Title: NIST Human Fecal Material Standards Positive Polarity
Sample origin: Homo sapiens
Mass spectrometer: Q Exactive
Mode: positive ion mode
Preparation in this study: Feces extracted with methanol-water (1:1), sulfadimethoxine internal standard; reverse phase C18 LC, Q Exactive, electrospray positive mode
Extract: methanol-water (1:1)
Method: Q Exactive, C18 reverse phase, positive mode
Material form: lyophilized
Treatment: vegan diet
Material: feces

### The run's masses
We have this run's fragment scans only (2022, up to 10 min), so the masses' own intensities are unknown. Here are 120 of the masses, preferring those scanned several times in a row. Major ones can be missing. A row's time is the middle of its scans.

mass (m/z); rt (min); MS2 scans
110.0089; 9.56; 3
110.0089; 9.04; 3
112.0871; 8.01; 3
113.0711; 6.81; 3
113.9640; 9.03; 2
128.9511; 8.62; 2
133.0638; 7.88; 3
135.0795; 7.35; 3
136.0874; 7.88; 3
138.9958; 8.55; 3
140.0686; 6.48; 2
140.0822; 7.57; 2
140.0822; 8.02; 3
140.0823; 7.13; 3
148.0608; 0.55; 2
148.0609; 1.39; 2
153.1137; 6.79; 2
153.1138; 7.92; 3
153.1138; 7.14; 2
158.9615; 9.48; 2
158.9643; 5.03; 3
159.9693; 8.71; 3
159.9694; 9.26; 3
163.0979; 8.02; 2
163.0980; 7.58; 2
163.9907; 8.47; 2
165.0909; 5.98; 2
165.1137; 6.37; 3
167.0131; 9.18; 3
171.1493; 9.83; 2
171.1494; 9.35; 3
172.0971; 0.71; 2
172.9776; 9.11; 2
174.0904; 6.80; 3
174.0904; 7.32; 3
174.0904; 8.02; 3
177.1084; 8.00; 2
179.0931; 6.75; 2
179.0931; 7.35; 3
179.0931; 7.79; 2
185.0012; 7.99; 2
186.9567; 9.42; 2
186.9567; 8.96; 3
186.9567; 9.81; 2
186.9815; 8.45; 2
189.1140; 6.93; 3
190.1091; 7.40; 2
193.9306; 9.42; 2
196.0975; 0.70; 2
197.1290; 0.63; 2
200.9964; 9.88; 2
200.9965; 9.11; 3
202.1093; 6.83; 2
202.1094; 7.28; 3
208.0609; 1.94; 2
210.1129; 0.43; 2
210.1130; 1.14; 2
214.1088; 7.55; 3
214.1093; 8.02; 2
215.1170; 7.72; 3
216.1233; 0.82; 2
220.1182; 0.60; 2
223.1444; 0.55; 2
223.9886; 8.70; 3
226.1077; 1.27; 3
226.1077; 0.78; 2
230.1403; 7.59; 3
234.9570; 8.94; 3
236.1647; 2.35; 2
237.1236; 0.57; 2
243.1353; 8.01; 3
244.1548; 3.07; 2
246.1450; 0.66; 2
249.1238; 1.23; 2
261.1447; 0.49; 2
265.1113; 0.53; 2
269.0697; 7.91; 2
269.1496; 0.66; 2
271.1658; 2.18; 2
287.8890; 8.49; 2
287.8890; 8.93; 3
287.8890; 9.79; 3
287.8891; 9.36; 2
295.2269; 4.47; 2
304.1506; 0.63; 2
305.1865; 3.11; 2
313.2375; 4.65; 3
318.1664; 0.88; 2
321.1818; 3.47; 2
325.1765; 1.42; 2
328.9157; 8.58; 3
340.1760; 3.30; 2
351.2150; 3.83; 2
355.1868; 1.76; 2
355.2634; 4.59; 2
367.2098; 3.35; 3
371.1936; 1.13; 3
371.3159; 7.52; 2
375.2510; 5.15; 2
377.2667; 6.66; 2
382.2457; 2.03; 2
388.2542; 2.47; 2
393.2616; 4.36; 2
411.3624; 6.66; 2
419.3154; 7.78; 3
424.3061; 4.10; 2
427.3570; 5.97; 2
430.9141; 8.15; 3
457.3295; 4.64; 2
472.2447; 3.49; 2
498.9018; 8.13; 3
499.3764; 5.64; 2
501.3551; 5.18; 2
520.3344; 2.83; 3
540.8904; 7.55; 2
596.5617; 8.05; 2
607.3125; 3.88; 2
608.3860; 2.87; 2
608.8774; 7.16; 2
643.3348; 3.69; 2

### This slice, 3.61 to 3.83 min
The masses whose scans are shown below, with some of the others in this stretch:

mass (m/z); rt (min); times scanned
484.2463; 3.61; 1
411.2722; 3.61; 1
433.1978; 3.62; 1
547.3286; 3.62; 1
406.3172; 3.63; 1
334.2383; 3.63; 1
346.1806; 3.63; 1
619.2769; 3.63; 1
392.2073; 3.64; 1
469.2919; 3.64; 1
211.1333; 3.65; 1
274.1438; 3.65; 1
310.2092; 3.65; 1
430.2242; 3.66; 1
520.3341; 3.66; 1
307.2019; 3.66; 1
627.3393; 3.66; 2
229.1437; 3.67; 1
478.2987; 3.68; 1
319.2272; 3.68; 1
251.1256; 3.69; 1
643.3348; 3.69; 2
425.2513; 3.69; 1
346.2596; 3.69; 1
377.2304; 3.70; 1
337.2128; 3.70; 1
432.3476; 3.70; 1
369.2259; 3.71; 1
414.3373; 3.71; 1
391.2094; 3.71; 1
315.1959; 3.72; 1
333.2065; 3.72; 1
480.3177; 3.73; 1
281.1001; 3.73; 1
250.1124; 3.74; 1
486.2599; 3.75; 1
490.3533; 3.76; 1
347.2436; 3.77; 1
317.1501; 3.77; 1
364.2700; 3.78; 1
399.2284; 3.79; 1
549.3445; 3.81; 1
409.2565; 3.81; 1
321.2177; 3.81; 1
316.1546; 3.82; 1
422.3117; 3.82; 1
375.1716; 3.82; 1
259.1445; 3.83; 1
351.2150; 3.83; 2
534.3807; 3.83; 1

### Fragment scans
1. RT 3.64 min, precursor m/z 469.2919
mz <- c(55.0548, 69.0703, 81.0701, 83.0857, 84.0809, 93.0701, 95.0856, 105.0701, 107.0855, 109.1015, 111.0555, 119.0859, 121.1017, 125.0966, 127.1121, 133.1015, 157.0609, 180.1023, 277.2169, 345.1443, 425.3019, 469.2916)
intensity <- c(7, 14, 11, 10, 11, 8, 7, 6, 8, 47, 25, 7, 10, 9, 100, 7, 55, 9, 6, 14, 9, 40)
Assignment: By mass alone: 157.0609 C6H9N2O3+, 133.1015 C10H13+, 127.1121 C8H15O+, 125.0966 C8H13O+, 121.1017 C9H13+, 119.0859 C9H11+, 111.0555 C5H7N2O+, 109.1015 C8H13+, 107.0855 C8H11+, 105.0701 C8H9+, 95.0856 C7H11+, 93.0701 C7H9+, 84.0809 C5H10N+, 83.0857 C6H11+, 81.0701 C6H9+, 69.0703 C5H9+, 55.0548 C4H7+. Formula: undetermined. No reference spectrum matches.

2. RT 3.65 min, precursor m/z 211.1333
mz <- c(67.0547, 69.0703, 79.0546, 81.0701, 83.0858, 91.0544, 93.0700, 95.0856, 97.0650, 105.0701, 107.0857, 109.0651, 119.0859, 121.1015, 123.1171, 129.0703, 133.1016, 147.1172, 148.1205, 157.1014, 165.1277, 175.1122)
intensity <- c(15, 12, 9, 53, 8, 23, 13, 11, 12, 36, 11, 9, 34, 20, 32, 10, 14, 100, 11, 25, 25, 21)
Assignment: Composition C12H19O3+; not identified further. Confidence 1.00.
Fragment ions:
  67.0547 C5H7+
  69.0703 C5H9+
  79.0546 C6H7+
  81.0701 C6H9+
  83.0858 C6H11+
  91.0544 C7H7+
  93.0700 C7H9+
  95.0856 C7H11+
  97.0650 C6H9O+
  105.0701 C8H9+
  107.0857 C8H11+
  109.0651 C7H9O+
  119.0859 C9H11+ (C3H8O3 lost)
  121.1015 C9H13+ (C3H6O3 lost)
  123.1171 C9H15+ (C3H4O3 lost)
  129.0703 C10H9+
  133.1016 C10H13+ (C2H6O3 lost)
  147.1172 C11H15+ (CH2O2 + H2O lost)
  157.1014 C12H13+ (3 H2O lost)
  165.1277 C11H17O+ (CH2O2 lost)
  175.1122 C12H15O+ (2 H2O lost)

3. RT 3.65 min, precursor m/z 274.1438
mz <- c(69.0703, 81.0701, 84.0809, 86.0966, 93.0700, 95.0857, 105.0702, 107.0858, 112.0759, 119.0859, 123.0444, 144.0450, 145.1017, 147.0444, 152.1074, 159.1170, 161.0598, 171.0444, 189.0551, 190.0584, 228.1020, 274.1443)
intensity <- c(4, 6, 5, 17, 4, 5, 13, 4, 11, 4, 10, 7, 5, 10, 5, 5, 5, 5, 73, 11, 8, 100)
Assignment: [M+H]+ of C16H19NO3; best candidate, uncertain: O=C(C=CC=Cc1ccc(O)c(O)c1)N1CCCCC1. Confidence 0.61.
Fragment ions:
  69.0703 C5H9+
  81.0701 C6H9+
  84.0809 C5H10N+
  86.0966 C5H12N+
  93.0700 C7H9+
  95.0857 C7H11+
  105.0702 C8H9+
  107.0858 C8H11+
  112.0759 C6H10NO+
  119.0859 C9H11+
  123.0444 C7H7O2+
  144.0450 C9H6NO+
  145.1017 C11H13+
  147.0444 C9H7O2+
  152.1074 C9H14NO+
  159.1170 C12H15+
  161.0598 C10H9O2+
  171.0444 C11H7O2+
  189.0551 C11H9O3+ (C5H11N lost)
  228.1020 C14H14NO2+ (C2H6O lost)
  274.1443 C16H20NO3+ (precursor)
Ranked candidates for C16H19NO3 [M+H]+:
  O=C(C=CC=Cc1ccc(O)c(O)c1)N1CCCCC1, p=0.61
  something else, p=0.39

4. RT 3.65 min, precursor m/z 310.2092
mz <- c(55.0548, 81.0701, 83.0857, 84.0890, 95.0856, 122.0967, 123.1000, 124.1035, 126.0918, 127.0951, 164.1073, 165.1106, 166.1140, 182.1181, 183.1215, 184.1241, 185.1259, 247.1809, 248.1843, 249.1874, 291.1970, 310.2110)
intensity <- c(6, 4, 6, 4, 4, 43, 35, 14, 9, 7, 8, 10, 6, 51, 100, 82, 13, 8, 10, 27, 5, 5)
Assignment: By mass alone: 126.0918 C7H12NO+, 83.0857 C6H11+, 55.0548 C4H7+. Formula: undetermined. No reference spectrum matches.

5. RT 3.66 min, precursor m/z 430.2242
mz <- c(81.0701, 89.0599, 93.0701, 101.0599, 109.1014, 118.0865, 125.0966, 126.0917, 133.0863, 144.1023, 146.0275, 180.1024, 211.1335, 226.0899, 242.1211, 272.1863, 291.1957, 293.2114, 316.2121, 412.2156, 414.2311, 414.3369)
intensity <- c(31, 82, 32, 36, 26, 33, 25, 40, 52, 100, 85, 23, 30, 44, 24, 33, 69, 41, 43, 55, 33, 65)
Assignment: By mass alone: 144.1023 C7H14NO2+, 133.0863 C6H13O3+, 126.0917 C7H12NO+, 125.0966 C8H13O+, 118.0865 C5H12NO2+, 109.1014 C8H13+, 101.0599 C5H9O2+, 93.0701 C7H9+, 89.0599 C4H9O2+, 81.0701 C6H9+. Ranked ion formulas (unconfirmed): C19H37NNaO6S+ 0.12. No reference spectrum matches.

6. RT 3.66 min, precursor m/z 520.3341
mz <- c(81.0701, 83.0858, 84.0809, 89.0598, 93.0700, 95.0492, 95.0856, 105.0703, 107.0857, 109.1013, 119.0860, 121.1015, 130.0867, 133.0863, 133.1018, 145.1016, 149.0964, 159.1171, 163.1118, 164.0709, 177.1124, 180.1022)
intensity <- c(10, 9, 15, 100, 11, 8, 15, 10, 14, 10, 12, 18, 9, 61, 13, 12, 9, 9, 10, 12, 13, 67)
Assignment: Best ion formula, uncertain: C22H50NO12+. Confidence 0.82. Class: Organooxygen compounds.
Fragment ions:
  81.0701 C6H9+
  83.0858 C6H11+
  89.0598 C4H9O2+
  93.0700 C7H9+
  95.0492 C6H7O+
  95.0856 C7H11+
  105.0703 C8H9+
  107.0857 C8H11+
  109.1013 C8H13+
  119.0860 C9H11+
  121.1015 C9H13+
  133.0863 C6H13O3+
  133.1018 C10H13+
  145.1016 C11H13+
  149.0964 C10H13O+
  159.1171 C12H15+
  163.1118 C11H15O+
  164.0709 C9H10NO2+
  177.1124 C8H17O4+
  180.1022 C10H14NO2+

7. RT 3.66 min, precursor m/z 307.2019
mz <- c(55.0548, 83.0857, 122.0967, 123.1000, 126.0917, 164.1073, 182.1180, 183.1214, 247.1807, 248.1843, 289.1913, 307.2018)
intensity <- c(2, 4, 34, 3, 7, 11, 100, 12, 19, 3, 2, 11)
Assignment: Best ion formula, uncertain: C17H27N2O3+. Confidence 0.51.
Fragment ions:
  122.0967 C8H12N+
  126.0917 C7H12NO+
  164.1073 C10H14NO+
  182.1180 C10H16NO2+
  247.1807 C15H23N2O+ (C2H4O2 lost)
  307.2018 C17H27N2O3+ (precursor)

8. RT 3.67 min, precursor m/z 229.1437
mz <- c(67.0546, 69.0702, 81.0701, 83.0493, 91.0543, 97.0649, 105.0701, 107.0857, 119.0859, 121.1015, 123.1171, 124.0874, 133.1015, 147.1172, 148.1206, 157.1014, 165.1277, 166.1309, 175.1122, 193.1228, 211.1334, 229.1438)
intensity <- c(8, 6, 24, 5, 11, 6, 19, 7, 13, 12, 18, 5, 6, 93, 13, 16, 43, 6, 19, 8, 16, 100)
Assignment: Level 3: C12H20O4 | [M+H]+ | FA 12:2;O2 or isomer. Compound class: fatty acid.
Fragment ions:
  67.0546 C5H7+
  69.0702 C5H9+
  81.0701 C6H9+
  83.0493 C5H7O+
  91.0543 C7H7+
  97.0649 C6H9O+
  105.0701 C8H9+
  107.0857 C8H11+
  119.0859 C9H11+
  121.1015 C9H13+
  123.1171 C9H15+
  133.1015 C10H13+
  147.1172 C11H15+
  157.1014 C12H13+
  165.1277 C11H17O+ (CH2O2 + H2O lost)
  175.1122 C12H15O+ (3 H2O lost)
  193.1228 C12H17O2+ (2 H2O lost)
  229.1438 C12H21O4+ (precursor)

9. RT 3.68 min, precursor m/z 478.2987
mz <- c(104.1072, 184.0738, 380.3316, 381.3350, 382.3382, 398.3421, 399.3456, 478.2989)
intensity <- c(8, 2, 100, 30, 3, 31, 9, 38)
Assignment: Best ion formula, uncertain: C27H44NO4S+. Confidence 0.63. Class: Steroids and steroid derivatives.
Fragment ions:
  104.1072 C5H14NO+
  380.3316 C27H42N+ (H2O4S lost)
  398.3421 C27H44NO+ (SO3 lost)
  478.2989 C27H44NO4S+ (precursor)

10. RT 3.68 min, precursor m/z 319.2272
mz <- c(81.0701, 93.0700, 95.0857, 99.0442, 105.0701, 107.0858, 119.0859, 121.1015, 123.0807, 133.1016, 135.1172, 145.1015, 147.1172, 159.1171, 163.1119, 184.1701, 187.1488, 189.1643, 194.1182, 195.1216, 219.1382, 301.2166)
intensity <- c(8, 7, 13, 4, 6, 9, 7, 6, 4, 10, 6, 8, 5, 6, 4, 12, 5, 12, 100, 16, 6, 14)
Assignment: Composition C20H31O3+; not identified further. Some main peaks are unassigned, so the spectrum may be mixed.

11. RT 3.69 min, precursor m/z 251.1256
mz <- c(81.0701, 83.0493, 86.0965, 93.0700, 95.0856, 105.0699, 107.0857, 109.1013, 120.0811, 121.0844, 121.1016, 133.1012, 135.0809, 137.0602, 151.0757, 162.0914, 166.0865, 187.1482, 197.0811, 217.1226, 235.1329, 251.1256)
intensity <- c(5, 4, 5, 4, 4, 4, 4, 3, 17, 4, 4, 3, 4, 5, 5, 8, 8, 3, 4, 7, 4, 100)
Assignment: Appears at about the same time as scan 8, and the two masses fit one molecule, C12H20O4, as [M+H]+ there and [M+Na]+ here. Going by this scan only: By mass alone: 121.1016 C9H13+, 120.0811 C8H10N+, 109.1013 C8H13+, 107.0857 C8H11+, 95.0856 C7H11+, 93.0700 C7H9+, 86.0965 C5H12N+, 83.0493 C5H7O+, 81.0701 C6H9+. Formula: undetermined. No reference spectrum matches.

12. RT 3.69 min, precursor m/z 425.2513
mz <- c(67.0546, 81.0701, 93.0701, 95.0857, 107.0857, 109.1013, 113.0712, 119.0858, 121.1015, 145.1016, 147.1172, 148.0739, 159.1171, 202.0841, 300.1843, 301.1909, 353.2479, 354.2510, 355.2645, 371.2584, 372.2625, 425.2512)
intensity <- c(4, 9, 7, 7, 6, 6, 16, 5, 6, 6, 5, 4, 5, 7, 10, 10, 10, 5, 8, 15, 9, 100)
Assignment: By mass alone: 159.1171 C12H15+, 147.1172 C11H15+, 145.1016 C11H13+, 121.1015 C9H13+, 119.0858 C9H11+, 113.0712 C5H9N2O+, 109.1013 C8H13+, 107.0857 C8H11+, 95.0857 C7H11+, 93.0701 C7H9+, 81.0701 C6H9+, 67.0546 C5H7+. Formula: undetermined. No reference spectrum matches.

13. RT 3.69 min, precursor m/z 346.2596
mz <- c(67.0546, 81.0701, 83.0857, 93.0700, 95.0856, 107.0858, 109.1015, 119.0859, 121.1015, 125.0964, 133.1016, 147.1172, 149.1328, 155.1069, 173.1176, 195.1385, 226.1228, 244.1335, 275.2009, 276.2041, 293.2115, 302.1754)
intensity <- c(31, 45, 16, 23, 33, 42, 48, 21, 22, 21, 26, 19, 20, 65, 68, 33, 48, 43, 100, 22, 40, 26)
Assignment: Ion C18H36NO5+, likely [M+NH4]+ of C18H32O5; structure open. Confidence 0.96. Class: Fatty Acyls.
Fragment ions:
  67.0546 C5H7+
  81.0701 C6H9+
  83.0857 C6H11+
  93.0700 C7H9+
  95.0856 C7H11+
  107.0858 C8H11+
  109.1015 C8H13+
  119.0859 C9H11+
  121.1015 C9H13+
  125.0964 C8H13O+
  133.1016 C10H13+
  147.1172 C11H15+
  149.1328 C11H17+
  155.1069 C9H15O2+
  173.1176 C9H17O3+
  275.2009 C18H27O2+
  293.2115 C18H29O3+ (2 H2O + NH3 lost)

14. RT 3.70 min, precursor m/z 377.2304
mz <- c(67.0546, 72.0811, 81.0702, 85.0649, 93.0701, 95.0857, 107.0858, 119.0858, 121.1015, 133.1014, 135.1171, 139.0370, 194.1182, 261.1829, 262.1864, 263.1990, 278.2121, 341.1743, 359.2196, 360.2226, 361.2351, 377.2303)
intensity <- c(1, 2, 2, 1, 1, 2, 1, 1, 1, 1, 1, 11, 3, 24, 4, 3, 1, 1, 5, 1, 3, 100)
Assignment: Ion C20H34NaO5+, likely [M+Na]+ of C20H34O5; structure open. Confidence 0.92.
Fragment ions:
  67.0546 C5H7+
  81.0702 C6H9+
  85.0649 C5H9O+
  93.0701 C7H9+
  95.0857 C7H11+
  107.0858 C8H11+
  119.0858 C9H11+
  121.1015 C9H13+
  133.1014 C10H13+
  135.1171 C10H15+
  139.0370 C5H8NaO3+
  261.1829 C15H26NaO2+
  263.1990 C15H28NaO2+
  359.2196 C20H32NaO4+ (H2O lost)
  377.2303 C20H34NaO5+ (precursor)

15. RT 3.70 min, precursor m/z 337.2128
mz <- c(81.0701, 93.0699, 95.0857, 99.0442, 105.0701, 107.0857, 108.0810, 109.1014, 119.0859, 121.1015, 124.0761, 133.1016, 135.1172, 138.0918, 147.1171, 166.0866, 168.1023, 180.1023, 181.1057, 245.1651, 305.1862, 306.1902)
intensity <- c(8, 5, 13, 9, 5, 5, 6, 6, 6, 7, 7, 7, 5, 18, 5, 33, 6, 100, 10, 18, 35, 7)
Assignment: Neutral losses: CH4O to 305.1862. Ranked ion formulas (unconfirmed): C18H29N2O4+ 0.65. The first would be C18H28N2O4 as [M+H]+. Under C18H29N2O4+: fragments: 305.1862 C17H25N2O3+, 245.1651 C15H21N2O+, 180.1023 C10H14NO2+, 168.1023 C9H14NO2+, 166.0866 C9H12NO2+, 147.1171 C11H15+, 138.0918 C8H12NO+, 135.1172 C10H15+, 133.1016 C10H13+, 124.0761 C7H10NO+, 121.1015 C9H13+, 119.0859 C9H11+, 109.1014 C8H13+, 108.0810 C7H10N+, 107.0857 C8H11+, 105.0701 C8H9+, 99.0442 C5H7O2+, 95.0857 C7H11+, 93.0699 C7H9+, 81.0701 C6H9+. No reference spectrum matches.

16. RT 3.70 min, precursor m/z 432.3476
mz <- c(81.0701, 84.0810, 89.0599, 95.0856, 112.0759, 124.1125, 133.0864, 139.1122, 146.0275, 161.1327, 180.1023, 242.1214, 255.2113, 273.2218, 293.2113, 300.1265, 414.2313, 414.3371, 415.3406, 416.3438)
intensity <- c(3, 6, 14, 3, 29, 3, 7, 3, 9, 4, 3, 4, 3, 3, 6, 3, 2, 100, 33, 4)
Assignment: [M+H]+ of C27H45NO3; a weak lead is CC1CNC2C(C)C3C(CC4C5CCC6CC(O)CCC6(C)C5CCC43C)OC2(O)C1 or something close to it. Confidence 0.51. Class: Steroids and steroid derivatives.
Fragment ions:
  84.0810 C5H10N+
  112.0759 C6H10NO+
  293.2113 C18H29O3+
  414.3371 C27H44NO2+ (H2O lost)
Ranked candidates for C27H45NO3 [M+H]+:
  CC1CNC2C(C)C3C(CC4C5CCC6CC(O)CCC6(C)C5CCC43C)OC2(O)C1, p=0.35
  CC1CNC2(CC1O)OC1CC3C4CCC5CC(O)CCC5(C)C4CCC3(C)C1C2C, p=0.06
  Peimine, CC1CCC2N(C1)CC1C3CC4C(CC(O)C5CC(O)CCC54C)C3CCC1C2(C)O, p=0.03
  something else, p=0.56

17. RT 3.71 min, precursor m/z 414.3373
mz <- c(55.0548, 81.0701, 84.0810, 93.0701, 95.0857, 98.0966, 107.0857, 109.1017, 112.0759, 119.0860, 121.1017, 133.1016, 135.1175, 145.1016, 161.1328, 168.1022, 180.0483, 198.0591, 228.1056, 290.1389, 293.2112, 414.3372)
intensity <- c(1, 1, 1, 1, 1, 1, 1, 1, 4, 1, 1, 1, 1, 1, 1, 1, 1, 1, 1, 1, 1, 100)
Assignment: Best ion formula, uncertain: C27H44NO2+. Confidence 0.63.
Fragment ions:
  55.0548 C4H7+
  81.0701 C6H9+
  84.0810 C5H10N+
  93.0701 C7H9+
  95.0857 C7H11+
  98.0966 C6H12N+
  107.0857 C8H11+
  109.1017 C8H13+
  112.0759 C6H10NO+
  119.0860 C9H11+
  121.1017 C9H13+
  133.1016 C10H13+
  135.1175 C10H15+
  145.1016 C11H13+
  161.1328 C12H17+
  168.1022 C9H14NO2+
  414.3372 C27H44NO2+ (precursor)

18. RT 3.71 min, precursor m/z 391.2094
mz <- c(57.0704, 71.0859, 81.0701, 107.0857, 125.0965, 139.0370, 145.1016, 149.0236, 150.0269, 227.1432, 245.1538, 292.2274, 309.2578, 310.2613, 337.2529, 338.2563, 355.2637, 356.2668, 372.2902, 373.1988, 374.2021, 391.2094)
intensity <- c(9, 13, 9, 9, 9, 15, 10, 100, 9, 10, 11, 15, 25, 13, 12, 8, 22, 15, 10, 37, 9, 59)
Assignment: Ion C20H32NaO6+, likely [M+Na]+ of C20H32O6; structure open. Confidence 0.73.
Fragment ions:
  57.0704 C4H9+
  71.0859 C5H11+
  81.0701 C6H9+
  107.0857 C8H11+
  125.0965 C8H13O+
  139.0370 C5H8NaO3+
  145.1016 C11H13+
  149.0236 C8H5O3+
  245.1538 C16H21O2+
  373.1988 C20H30NaO5+ (H2O lost)
  391.2094 C20H32NaO6+ (precursor)

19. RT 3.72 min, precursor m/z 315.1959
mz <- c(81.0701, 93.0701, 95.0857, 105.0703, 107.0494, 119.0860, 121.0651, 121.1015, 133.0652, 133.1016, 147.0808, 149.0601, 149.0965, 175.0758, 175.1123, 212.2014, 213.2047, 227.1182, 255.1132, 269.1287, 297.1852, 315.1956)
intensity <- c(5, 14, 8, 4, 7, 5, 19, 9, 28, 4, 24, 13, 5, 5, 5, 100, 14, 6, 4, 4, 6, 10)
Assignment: Composition C20H27O3+; not identified further. Another ion of the same compound would help confirm this. Some main peaks are unassigned, so the spectrum may be mixed.

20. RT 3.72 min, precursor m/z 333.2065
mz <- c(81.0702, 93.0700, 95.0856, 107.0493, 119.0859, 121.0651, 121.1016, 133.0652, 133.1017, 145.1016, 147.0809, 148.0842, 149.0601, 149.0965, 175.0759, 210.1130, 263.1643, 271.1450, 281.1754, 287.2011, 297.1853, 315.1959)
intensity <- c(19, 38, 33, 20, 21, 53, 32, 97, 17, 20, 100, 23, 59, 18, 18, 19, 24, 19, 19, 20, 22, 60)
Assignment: Composition C20H29O4+; not identified further. Confidence 1.00.
Fragment ions:
  81.0702 C6H9+
  93.0700 C7H9+
  95.0856 C7H11+
  107.0493 C7H7O+
  119.0859 C9H11+
  121.0651 C8H9O+
  121.1016 C9H13+
  133.0652 C9H9O+
  133.1017 C10H13+
  145.1016 C11H13+
  147.0809 C10H11O+
  149.0601 C9H9O2+
  149.0965 C10H13O+
  175.0759 C11H11O2+
  263.1643 C16H23O3+ (C4H6O lost)
  281.1754 C16H25O4+ (C4H4 lost)
  287.2011 C19H27O2+ (CH2O2 lost)
  297.1853 C20H25O2+ (2 H2O lost)
  315.1959 C20H27O3+ (H2O lost)

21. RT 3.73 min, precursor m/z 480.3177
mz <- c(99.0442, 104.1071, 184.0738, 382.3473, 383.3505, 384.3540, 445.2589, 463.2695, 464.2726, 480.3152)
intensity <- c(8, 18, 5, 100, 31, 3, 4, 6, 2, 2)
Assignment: By mass alone: 104.1071 C5H14NO+, 99.0442 C5H7O2+. Formula: undetermined. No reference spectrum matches.

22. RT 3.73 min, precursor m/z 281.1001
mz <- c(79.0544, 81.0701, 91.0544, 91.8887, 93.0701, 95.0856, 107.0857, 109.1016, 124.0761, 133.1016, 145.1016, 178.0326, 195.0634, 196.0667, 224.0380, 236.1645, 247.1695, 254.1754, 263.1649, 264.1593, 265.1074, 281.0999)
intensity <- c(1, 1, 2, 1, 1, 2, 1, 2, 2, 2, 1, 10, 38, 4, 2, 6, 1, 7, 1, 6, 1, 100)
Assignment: Best ion formula, uncertain: C12H18NaO6+. Confidence 0.66.
Fragment ions:
  95.0856 C7H11+
  109.1016 C8H13+
  133.1016 C10H13+
  195.0634 C8H12NaO4+ (C4H6O2 lost)
  281.0999 C12H18NaO6+ (precursor)

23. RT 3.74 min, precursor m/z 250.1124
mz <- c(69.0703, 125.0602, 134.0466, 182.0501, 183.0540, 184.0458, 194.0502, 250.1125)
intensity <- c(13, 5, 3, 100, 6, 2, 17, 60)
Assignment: [M+H]+ of C11H15N5S; best candidate, uncertain: N-(3-methylbut-2-enyl)-2-methylsulfanyl-7H-purin-6-amine, CSc1nc(NCC=C(C)C)c2[nH]cnc2n1. Confidence 0.62.
Fragment ions:
  69.0703 C5H9+
  182.0501 C6H8N5S+ (C5H8 lost)
  194.0502 C7H8N5S+ (C4H8 lost)
  250.1125 C11H16N5S+ (precursor)
Ranked candidates for C11H15N5S [M+H]+:
  N-(3-methylbut-2-enyl)-2-methylsulfanyl-7H-purin-6-amine, CSc1nc(NCC=C(C)C)c2[nH]cnc2n1, p=0.62
  something else, p=0.38

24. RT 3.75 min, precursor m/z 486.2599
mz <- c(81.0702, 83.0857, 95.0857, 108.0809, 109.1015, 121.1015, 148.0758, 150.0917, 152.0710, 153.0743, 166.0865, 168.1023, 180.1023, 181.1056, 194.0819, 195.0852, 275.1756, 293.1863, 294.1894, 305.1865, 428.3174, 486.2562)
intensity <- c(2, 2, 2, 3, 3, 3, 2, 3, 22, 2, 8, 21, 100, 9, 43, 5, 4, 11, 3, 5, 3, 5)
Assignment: Ion C26H36N3O6+, likely [M+H]+ of C26H35N3O6; structure open. Confidence 0.79.
Fragment ions:
  152.0710 C8H10NO2+
  166.0865 C9H12NO2+
  168.1023 C9H14NO2+
  180.1023 C10H14NO2+
  194.0819 C10H12NO3+
  293.1863 C16H25N2O3+
  305.1865 C17H25N2O3+
  486.2562 C26H36N3O6+ (precursor)
Ranked candidates for C26H35N3O6 [M+H]+:
  CCC1C(=O)NC(Cc2[nH]c(Cc3[nH]c(C=O)c(C)c3CCC(=O)O)c(CCC(=O)O)c2C)C1C (in silico), p=0.12
  something else, p=0.88

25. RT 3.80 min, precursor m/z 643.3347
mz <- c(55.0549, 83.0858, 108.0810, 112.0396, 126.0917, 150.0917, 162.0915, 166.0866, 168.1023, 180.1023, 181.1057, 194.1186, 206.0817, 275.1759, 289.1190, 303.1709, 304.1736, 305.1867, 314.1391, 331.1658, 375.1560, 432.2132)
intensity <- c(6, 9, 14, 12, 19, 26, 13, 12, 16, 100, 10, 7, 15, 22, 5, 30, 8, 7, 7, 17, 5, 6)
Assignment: By mass alone: 168.1023 C9H14NO2+, 150.0917 C9H12NO+, 126.0917 C7H12NO+, 112.0396 C5H6NO2+, 108.0810 C7H10N+, 83.0858 C6H11+. Ranked ion formulas (unconfirmed): C33H47N4O9+ 0.17. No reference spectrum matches.

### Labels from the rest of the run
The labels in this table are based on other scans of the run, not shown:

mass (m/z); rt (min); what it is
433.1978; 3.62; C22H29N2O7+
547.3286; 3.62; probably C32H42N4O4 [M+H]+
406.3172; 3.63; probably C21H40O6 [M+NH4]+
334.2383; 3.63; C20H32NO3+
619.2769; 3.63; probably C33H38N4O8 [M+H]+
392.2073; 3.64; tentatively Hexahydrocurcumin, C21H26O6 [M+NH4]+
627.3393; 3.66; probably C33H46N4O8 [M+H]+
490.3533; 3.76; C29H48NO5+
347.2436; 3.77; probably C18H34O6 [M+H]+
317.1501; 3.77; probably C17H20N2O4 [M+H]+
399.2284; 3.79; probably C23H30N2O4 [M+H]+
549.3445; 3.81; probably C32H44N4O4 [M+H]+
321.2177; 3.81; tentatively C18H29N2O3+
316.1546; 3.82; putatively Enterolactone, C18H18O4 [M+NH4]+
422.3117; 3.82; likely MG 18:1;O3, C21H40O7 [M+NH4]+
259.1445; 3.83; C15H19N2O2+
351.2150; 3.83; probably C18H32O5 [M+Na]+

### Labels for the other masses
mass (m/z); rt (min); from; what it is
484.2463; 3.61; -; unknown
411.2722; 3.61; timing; probably [M+Na]+ of the molecule that gives 406.3172 (C21H40O6)
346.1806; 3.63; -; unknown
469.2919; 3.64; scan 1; unknown
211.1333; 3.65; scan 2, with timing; probably [M+H-H2O]+ of the molecule that gives 229.1437 (tentatively FA 12:2;O2 or an isomer)
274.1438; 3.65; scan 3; tentatively O=C(C=CC=Cc1ccc(O)c(O)c1)N1CCCCC1, C16H19NO3 [M+H]+
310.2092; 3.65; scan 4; unknown
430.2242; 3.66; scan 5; unknown
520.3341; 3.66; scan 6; tentatively C22H50NO12+
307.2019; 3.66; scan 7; tentatively C17H27N2O3+
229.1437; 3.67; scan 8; tentatively FA 12:2;O2 or an isomer, C12H20O4 [M+H]+
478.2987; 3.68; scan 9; tentatively C27H44NO4S+
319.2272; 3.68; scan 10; probably C20H31O3+ (the spectrum may be mixed)
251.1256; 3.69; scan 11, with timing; probably [M+Na]+ of the molecule that gives 229.1437 (tentatively FA 12:2;O2 or an isomer)
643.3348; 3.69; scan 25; unknown
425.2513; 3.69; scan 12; unknown
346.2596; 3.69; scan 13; probably C18H32O5 [M+NH4]+
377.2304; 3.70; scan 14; probably C20H34O5 [M+Na]+
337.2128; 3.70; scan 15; unknown
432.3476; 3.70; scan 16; tentatively CC1CNC2C(C)C3C(CC4C5CCC6CC(O)CCC6(C)C5CCC43C)OC2(O)C1 or an isomer, C27H45NO3 [M+H]+
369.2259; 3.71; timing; probably [M+Na]+ of the molecule that gives 347.2436 (C18H34O6)
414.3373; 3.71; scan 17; tentatively C27H44NO2+
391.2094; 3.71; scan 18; probably C20H32O6 [M+Na]+
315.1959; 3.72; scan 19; probably C20H27O3+ (the spectrum may be mixed)
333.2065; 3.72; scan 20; C20H29O4+
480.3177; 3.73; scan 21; unknown
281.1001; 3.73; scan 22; tentatively C12H18NaO6+
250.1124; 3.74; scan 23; tentatively N-(3-methylbut-2-enyl)-2-methylsulfanyl-7H-purin-6-amine, C11H15N5S [M+H]+
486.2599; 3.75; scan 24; probably C26H35N3O6 [M+H]+
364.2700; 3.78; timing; probably [M+NH4]+ of the molecule that gives 347.2436 (C18H34O6)
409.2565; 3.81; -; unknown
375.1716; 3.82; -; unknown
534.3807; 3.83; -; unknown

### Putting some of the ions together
- At 3.63 min, 2 masses probably come from one molecule, C21H40O6: 406.3172 [M+NH4]+ and 411.2722 [M+Na]+.
- At 3.67 min, 3 masses probably come from one molecule, tentatively FA 12:2;O2 or an isomer (C12H20O4): 229.1437 [M+H]+, 251.1256 [M+Na]+ and 211.1333 [M+H-H2O]+.
- At 3.77 min, 3 masses probably come from one molecule, C18H34O6: 347.2436 [M+H]+, 369.2259 [M+Na]+ and 364.2700 [M+NH4]+.